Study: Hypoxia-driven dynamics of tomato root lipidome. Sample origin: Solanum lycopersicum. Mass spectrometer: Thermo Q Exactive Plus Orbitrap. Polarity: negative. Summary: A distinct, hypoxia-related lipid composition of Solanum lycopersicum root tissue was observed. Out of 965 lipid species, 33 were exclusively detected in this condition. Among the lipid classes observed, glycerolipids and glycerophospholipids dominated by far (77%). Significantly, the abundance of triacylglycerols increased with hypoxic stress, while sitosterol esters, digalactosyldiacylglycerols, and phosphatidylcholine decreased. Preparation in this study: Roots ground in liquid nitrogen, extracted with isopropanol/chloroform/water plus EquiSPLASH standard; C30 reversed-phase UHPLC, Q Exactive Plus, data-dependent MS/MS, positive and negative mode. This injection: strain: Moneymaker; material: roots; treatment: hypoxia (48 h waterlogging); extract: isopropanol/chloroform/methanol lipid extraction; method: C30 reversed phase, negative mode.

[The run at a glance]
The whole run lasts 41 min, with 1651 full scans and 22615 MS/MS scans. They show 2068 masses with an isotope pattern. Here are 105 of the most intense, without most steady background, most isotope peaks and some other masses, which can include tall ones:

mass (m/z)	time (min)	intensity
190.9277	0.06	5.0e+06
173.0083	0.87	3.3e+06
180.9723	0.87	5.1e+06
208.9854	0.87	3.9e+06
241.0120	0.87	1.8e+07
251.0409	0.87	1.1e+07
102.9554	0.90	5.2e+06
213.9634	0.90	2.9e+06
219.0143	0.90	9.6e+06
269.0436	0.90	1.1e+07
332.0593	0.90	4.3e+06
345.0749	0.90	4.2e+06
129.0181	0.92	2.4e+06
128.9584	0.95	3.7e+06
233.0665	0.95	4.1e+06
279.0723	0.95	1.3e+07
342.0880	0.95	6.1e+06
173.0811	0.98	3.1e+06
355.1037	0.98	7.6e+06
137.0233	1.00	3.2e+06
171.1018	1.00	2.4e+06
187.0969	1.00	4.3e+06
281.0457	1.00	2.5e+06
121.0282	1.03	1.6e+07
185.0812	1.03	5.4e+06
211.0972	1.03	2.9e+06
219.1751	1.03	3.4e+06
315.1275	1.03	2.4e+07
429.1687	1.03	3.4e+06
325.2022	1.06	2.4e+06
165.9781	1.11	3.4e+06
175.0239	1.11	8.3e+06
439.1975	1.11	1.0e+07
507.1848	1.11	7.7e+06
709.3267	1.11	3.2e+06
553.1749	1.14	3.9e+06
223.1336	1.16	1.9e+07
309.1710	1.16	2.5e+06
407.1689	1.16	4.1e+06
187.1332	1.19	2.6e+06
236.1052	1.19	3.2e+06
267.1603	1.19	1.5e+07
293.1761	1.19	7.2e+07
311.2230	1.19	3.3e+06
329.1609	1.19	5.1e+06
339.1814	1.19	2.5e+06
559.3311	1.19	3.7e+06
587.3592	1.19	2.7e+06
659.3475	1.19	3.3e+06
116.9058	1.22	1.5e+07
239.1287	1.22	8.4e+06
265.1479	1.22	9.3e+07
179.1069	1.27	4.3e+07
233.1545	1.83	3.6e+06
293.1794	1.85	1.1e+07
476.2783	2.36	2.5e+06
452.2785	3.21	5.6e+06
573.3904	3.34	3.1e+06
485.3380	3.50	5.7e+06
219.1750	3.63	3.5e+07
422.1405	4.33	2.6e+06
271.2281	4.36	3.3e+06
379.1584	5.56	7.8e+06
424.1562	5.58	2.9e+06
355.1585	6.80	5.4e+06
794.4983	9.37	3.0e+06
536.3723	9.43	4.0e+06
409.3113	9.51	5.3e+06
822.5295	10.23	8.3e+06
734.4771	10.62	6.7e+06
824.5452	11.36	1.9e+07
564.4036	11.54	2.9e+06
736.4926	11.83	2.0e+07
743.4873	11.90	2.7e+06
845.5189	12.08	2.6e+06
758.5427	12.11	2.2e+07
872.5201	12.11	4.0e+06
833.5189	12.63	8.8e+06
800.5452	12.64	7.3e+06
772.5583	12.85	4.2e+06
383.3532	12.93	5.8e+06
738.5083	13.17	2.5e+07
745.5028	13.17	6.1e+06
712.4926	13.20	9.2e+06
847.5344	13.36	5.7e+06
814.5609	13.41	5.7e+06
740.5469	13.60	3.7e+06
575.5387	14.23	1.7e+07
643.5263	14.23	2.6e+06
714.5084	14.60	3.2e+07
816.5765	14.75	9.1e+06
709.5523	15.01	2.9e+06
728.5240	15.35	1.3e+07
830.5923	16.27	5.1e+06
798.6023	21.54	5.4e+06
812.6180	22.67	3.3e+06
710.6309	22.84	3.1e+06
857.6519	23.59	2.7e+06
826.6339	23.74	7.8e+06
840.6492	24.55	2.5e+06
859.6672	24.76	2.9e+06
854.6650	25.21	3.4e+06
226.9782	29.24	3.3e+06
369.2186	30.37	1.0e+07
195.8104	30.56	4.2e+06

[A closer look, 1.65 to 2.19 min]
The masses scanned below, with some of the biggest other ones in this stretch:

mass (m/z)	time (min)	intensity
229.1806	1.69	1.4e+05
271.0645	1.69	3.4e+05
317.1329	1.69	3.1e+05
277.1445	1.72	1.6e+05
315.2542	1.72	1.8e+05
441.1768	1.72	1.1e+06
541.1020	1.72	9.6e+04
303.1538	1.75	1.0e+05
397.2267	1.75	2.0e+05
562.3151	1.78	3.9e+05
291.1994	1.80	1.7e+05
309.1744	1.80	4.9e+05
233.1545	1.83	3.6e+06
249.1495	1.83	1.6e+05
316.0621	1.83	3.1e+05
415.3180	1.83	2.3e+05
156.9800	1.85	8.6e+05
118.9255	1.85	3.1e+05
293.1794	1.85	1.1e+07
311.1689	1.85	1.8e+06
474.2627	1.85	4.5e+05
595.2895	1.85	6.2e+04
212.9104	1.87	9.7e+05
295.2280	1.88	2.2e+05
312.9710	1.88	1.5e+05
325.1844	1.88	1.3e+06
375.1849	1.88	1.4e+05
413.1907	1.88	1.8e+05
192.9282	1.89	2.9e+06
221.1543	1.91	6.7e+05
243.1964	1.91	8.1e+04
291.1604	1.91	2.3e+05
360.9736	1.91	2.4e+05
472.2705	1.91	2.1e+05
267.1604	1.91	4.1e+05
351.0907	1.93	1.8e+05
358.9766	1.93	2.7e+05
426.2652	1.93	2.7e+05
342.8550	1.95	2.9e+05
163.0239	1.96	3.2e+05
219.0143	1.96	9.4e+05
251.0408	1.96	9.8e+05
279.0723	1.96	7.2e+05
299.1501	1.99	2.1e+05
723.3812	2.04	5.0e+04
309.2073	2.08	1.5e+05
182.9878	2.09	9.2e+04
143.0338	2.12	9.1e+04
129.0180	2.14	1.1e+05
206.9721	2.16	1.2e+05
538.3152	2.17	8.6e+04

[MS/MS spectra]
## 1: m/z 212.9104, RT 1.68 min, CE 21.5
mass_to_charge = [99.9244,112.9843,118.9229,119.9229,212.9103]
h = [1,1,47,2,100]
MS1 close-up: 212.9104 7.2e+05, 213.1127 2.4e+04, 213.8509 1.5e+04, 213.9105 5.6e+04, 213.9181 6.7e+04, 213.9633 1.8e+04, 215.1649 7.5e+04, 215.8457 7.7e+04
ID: Likely inorganic or metal-containing ion.

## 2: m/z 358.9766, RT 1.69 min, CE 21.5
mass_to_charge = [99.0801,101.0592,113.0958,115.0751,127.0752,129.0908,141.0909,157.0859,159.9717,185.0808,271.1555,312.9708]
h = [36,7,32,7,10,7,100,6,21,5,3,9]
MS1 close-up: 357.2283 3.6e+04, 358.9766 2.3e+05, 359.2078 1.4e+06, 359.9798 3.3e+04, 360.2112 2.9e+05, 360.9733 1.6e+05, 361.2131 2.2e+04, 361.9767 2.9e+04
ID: Ion formula probably C14H10Cl3N2O3-. The spectrum may be mixed.

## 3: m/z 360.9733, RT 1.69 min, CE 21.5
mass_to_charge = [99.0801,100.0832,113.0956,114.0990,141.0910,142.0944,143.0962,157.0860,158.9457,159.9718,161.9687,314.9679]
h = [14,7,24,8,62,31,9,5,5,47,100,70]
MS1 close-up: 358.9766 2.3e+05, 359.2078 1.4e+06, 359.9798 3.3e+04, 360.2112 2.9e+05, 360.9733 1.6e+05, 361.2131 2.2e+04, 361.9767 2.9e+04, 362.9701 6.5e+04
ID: Composition C14H10Cl3N2O3-; not identified further. What was isolated is the M+2 isotope of that ion.

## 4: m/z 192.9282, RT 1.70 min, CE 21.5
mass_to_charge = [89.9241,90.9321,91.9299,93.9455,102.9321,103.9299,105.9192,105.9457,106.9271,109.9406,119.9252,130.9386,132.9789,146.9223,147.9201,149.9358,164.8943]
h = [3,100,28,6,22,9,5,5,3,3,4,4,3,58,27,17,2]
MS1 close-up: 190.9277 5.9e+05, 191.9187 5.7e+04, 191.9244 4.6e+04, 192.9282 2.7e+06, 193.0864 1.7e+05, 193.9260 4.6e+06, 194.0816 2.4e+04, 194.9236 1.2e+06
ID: Likely inorganic or metal-containing ion.

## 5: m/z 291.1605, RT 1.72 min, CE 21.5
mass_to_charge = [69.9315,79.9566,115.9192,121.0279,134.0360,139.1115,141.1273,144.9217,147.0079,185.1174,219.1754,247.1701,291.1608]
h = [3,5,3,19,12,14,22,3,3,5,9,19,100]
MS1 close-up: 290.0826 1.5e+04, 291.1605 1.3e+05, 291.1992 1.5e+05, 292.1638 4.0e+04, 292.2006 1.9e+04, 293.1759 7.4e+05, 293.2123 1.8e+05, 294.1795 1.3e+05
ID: Ion formula probably C17H23O4-. This scan alone may not settle the call. The spectrum may be mixed.

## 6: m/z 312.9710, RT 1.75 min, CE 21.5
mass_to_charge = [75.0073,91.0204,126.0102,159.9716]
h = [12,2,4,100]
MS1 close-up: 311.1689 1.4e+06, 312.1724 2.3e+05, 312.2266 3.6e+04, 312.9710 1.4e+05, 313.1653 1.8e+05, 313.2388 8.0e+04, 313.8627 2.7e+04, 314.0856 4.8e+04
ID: [M-H]- of C13H9Cl3N2O; best candidate, uncertain: Triclocarban, O=C(Nc1ccc(Cl)cc1)Nc1ccc(Cl)c(Cl)c1. Another ion of the same compound would help confirm this. The spectrum may be mixed.

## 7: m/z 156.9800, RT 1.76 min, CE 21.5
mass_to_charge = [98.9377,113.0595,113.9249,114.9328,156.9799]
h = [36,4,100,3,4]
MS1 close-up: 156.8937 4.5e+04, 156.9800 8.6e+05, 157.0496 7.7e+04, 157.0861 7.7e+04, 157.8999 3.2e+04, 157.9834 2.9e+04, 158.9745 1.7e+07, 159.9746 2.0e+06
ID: Likely inorganic or metal-containing ion.

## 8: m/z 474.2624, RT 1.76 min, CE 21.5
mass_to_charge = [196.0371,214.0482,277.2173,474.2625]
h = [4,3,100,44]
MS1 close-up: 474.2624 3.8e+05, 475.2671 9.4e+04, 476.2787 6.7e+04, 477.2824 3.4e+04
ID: Likely the lipid LPE 18:3 (C23H42NO7P, [M-H]-).
Annotated peaks:
m/z 277.2173 C18H29O2- loss of C5H12NO5P
m/z 474.2625 C23H41NO7P- precursor

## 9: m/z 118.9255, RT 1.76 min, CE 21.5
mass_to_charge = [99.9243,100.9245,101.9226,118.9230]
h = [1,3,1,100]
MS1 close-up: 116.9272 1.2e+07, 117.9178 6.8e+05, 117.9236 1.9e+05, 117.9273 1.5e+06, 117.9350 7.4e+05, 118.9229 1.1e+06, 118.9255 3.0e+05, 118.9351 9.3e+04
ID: Likely inorganic or metal-containing ion.

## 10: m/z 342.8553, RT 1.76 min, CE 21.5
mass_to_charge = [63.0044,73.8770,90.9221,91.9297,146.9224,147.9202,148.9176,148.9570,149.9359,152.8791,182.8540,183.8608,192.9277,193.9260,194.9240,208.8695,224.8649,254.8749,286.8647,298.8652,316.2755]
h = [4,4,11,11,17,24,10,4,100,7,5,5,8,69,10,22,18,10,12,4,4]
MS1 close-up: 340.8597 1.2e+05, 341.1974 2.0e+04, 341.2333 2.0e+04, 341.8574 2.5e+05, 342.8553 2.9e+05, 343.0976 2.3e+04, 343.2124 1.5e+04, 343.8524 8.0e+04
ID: Likely inorganic or metal-containing ion.

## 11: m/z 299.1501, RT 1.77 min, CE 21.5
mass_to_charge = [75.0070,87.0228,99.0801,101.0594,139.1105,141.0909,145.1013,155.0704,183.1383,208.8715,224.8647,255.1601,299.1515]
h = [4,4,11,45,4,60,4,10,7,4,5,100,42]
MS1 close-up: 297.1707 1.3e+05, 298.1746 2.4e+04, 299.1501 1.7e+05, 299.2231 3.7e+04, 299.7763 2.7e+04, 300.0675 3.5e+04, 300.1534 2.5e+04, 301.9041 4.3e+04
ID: Ion formula probably C15H23O6-.

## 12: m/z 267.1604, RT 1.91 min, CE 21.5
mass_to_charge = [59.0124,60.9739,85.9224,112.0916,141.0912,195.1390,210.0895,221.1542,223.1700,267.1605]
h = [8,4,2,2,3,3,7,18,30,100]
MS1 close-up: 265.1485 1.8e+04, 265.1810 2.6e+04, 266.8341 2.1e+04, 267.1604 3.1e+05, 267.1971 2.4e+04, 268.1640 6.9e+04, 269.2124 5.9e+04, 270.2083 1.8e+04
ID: Composition C15H23O4-; not identified further.
Annotated peaks:
m/z 141.0912 C8H13O2- loss of C7H10O2
m/z 195.1390 C12H19O2- loss of C3H4O2
m/z 210.0895 C11H14O4-•
m/z 221.1542 C14H21O2- loss of CH2O2
m/z 223.1700 C14H23O2- loss of CO2
m/z 267.1605 C15H23O4- precursor

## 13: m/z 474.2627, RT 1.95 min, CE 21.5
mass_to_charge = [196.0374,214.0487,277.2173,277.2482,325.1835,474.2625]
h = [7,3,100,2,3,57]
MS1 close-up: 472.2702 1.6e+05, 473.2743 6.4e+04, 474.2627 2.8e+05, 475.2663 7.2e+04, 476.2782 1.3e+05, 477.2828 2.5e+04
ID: LPE 18:3, C23H42NO7P, [M-H]-; lysophosphatidylethanolamine by its class-specific fragments.
Annotated peaks:
m/z 196.0374 C5H11NO5P-
m/z 277.2173 C18H29O2- loss of C5H12NO5P
m/z 474.2625 C23H41NO7P- precursor

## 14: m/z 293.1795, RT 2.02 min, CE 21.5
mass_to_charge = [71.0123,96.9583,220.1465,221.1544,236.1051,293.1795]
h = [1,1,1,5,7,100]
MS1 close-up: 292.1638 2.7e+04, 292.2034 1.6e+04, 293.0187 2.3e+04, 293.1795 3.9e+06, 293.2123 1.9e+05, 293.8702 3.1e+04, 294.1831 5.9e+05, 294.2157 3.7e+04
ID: Neutral formula C14H30O4S ([M-H]-); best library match Myristyl sulfate, SMILES CCCCCCCCCCCCCCOS(=O)(=O)O. Chain isomers are possible.
Annotated peaks:
m/z 221.1544 C14H21O2-
m/z 293.1795 C14H29O4S- precursor

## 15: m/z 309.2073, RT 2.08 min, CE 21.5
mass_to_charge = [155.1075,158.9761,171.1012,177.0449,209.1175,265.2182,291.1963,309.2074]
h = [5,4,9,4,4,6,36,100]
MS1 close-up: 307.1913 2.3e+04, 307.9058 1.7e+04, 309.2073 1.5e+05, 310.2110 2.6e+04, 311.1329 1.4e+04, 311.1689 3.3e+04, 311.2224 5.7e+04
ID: Likely formula C18H30O4 ([M-H]-, ion C18H29O4-).
Annotated peaks:
m/z 155.1075 C9H15O2- loss of C9H14O2
m/z 209.1175 C12H17O3- loss of C6H12O
m/z 265.2182 C17H29O2- loss of CO2
m/z 291.1963 C18H27O3- loss of H2O
m/z 309.2074 C18H29O4- precursor

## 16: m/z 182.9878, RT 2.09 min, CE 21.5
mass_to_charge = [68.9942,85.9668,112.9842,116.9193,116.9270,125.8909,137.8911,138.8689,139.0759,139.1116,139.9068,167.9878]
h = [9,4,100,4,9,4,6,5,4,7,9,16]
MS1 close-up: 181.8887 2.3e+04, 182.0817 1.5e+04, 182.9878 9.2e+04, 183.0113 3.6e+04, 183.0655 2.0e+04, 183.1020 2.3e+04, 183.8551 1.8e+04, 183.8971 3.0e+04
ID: Likely inorganic or metal-containing ion.

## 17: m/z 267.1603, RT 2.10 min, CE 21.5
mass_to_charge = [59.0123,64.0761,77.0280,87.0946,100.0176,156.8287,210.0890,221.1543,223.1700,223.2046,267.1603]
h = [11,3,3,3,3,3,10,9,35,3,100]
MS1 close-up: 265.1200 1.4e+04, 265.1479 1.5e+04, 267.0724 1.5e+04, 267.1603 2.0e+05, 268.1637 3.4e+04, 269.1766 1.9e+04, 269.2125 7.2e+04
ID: Composition C15H23O4-; not identified further.
Annotated peaks:
m/z 210.0890 C11H14O4-•
m/z 221.1543 C14H21O2- loss of CH2O2
m/z 223.1700 C14H23O2- loss of CO2
m/z 267.1603 C15H23O4- precursor

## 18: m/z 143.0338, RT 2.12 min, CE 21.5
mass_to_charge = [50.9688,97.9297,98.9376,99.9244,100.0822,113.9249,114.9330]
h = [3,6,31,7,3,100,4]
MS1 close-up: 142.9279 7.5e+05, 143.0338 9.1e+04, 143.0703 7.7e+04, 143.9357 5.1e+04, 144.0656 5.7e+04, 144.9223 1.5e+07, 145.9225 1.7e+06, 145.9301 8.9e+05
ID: Likely inorganic or metal-containing ion. The spectrum may be mixed.

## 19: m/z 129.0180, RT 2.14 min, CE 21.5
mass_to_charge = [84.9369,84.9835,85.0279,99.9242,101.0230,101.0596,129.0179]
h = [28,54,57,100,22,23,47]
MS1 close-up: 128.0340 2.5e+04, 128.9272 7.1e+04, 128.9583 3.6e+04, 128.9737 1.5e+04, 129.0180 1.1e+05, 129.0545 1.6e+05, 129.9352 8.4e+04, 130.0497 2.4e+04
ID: Likely inorganic or metal-containing ion. The spectrum may be mixed.

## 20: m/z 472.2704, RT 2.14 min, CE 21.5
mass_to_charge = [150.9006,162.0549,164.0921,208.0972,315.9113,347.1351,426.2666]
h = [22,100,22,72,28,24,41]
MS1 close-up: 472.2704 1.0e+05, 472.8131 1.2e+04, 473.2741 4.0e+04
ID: Ion formula probably C27H38NO6-.

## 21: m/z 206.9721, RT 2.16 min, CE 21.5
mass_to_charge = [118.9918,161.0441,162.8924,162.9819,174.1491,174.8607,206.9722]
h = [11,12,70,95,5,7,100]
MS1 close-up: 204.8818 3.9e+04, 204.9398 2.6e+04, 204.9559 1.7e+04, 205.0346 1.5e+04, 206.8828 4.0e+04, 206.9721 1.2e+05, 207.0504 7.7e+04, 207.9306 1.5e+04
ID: Likely inorganic or metal-containing ion.

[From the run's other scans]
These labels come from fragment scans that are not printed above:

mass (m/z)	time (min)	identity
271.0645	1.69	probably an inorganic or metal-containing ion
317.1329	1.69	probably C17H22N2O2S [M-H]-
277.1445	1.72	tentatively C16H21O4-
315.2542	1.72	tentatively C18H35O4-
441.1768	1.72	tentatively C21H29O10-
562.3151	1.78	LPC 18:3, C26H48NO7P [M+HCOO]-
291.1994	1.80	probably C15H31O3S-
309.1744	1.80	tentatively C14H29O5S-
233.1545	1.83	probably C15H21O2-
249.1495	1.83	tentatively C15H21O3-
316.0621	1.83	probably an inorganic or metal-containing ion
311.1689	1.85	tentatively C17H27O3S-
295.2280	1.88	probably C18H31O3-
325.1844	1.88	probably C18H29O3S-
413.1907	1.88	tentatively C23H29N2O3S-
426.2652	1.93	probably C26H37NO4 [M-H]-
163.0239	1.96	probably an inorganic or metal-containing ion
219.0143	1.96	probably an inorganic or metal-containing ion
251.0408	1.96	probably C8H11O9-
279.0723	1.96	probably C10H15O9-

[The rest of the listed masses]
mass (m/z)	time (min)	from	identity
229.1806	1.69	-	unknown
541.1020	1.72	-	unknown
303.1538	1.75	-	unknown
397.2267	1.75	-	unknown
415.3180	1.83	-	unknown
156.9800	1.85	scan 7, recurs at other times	probably an inorganic or metal-containing ion (perhaps background, or a peak's tail)
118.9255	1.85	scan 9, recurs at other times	probably an inorganic or metal-containing ion (perhaps background, or a peak's tail)
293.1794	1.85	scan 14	putatively Myristyl sulfate or an isomer, C14H30O4S [M-H]-, usually a lab contaminant
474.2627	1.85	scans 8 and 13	likely LPE 18:3, C23H42NO7P [M-H]-
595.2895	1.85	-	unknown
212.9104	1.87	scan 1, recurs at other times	probably an inorganic or metal-containing ion (perhaps background, or a peak's tail)
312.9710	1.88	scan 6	tentatively Triclocarban, C13H9Cl3N2O [M-H]- (the spectrum may be mixed), usually a lab contaminant
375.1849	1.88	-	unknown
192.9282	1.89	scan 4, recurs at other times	probably an inorganic or metal-containing ion (perhaps background, or a peak's tail)
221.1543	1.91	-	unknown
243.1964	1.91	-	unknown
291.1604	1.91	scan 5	tentatively C17H23O4- (the spectrum may be mixed)
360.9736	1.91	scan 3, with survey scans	probably an isotope peak of 358.9766
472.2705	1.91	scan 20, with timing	probably [M+HCOO]- of the molecule that gives 426.2652 (C26H37NO4)
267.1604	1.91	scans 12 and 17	C15H23O4-
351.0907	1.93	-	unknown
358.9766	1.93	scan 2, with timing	probably [M+HCOO]- of the molecule that gives 312.9710 (tentatively Triclocarban), usually a lab contaminant
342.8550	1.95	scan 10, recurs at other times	probably an inorganic or metal-containing ion (perhaps background, or a peak's tail)
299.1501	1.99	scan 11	tentatively C15H23O6-
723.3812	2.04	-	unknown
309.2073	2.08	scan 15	probably C18H30O4 [M-H]-
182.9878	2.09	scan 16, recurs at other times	probably an inorganic or metal-containing ion (perhaps background, or a peak's tail)
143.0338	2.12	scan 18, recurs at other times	probably an inorganic or metal-containing ion (perhaps background, or a peak's tail)
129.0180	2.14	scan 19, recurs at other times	probably an inorganic or metal-containing ion (perhaps background, or a peak's tail)
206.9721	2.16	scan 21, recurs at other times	probably an inorganic or metal-containing ion (perhaps background, or a peak's tail)
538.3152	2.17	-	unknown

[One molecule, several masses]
- At 1.88 min, 2 masses probably come from one molecule, tentatively Triclocarban (C13H9Cl3N2O), usually a lab contaminant: 312.9710 [M-H]- and 358.9766 [M+HCOO]-.
- At 1.93 min, 2 masses probably come from one molecule, C26H37NO4: 426.2652 [M-H]- and 472.2705 [M+HCOO]-.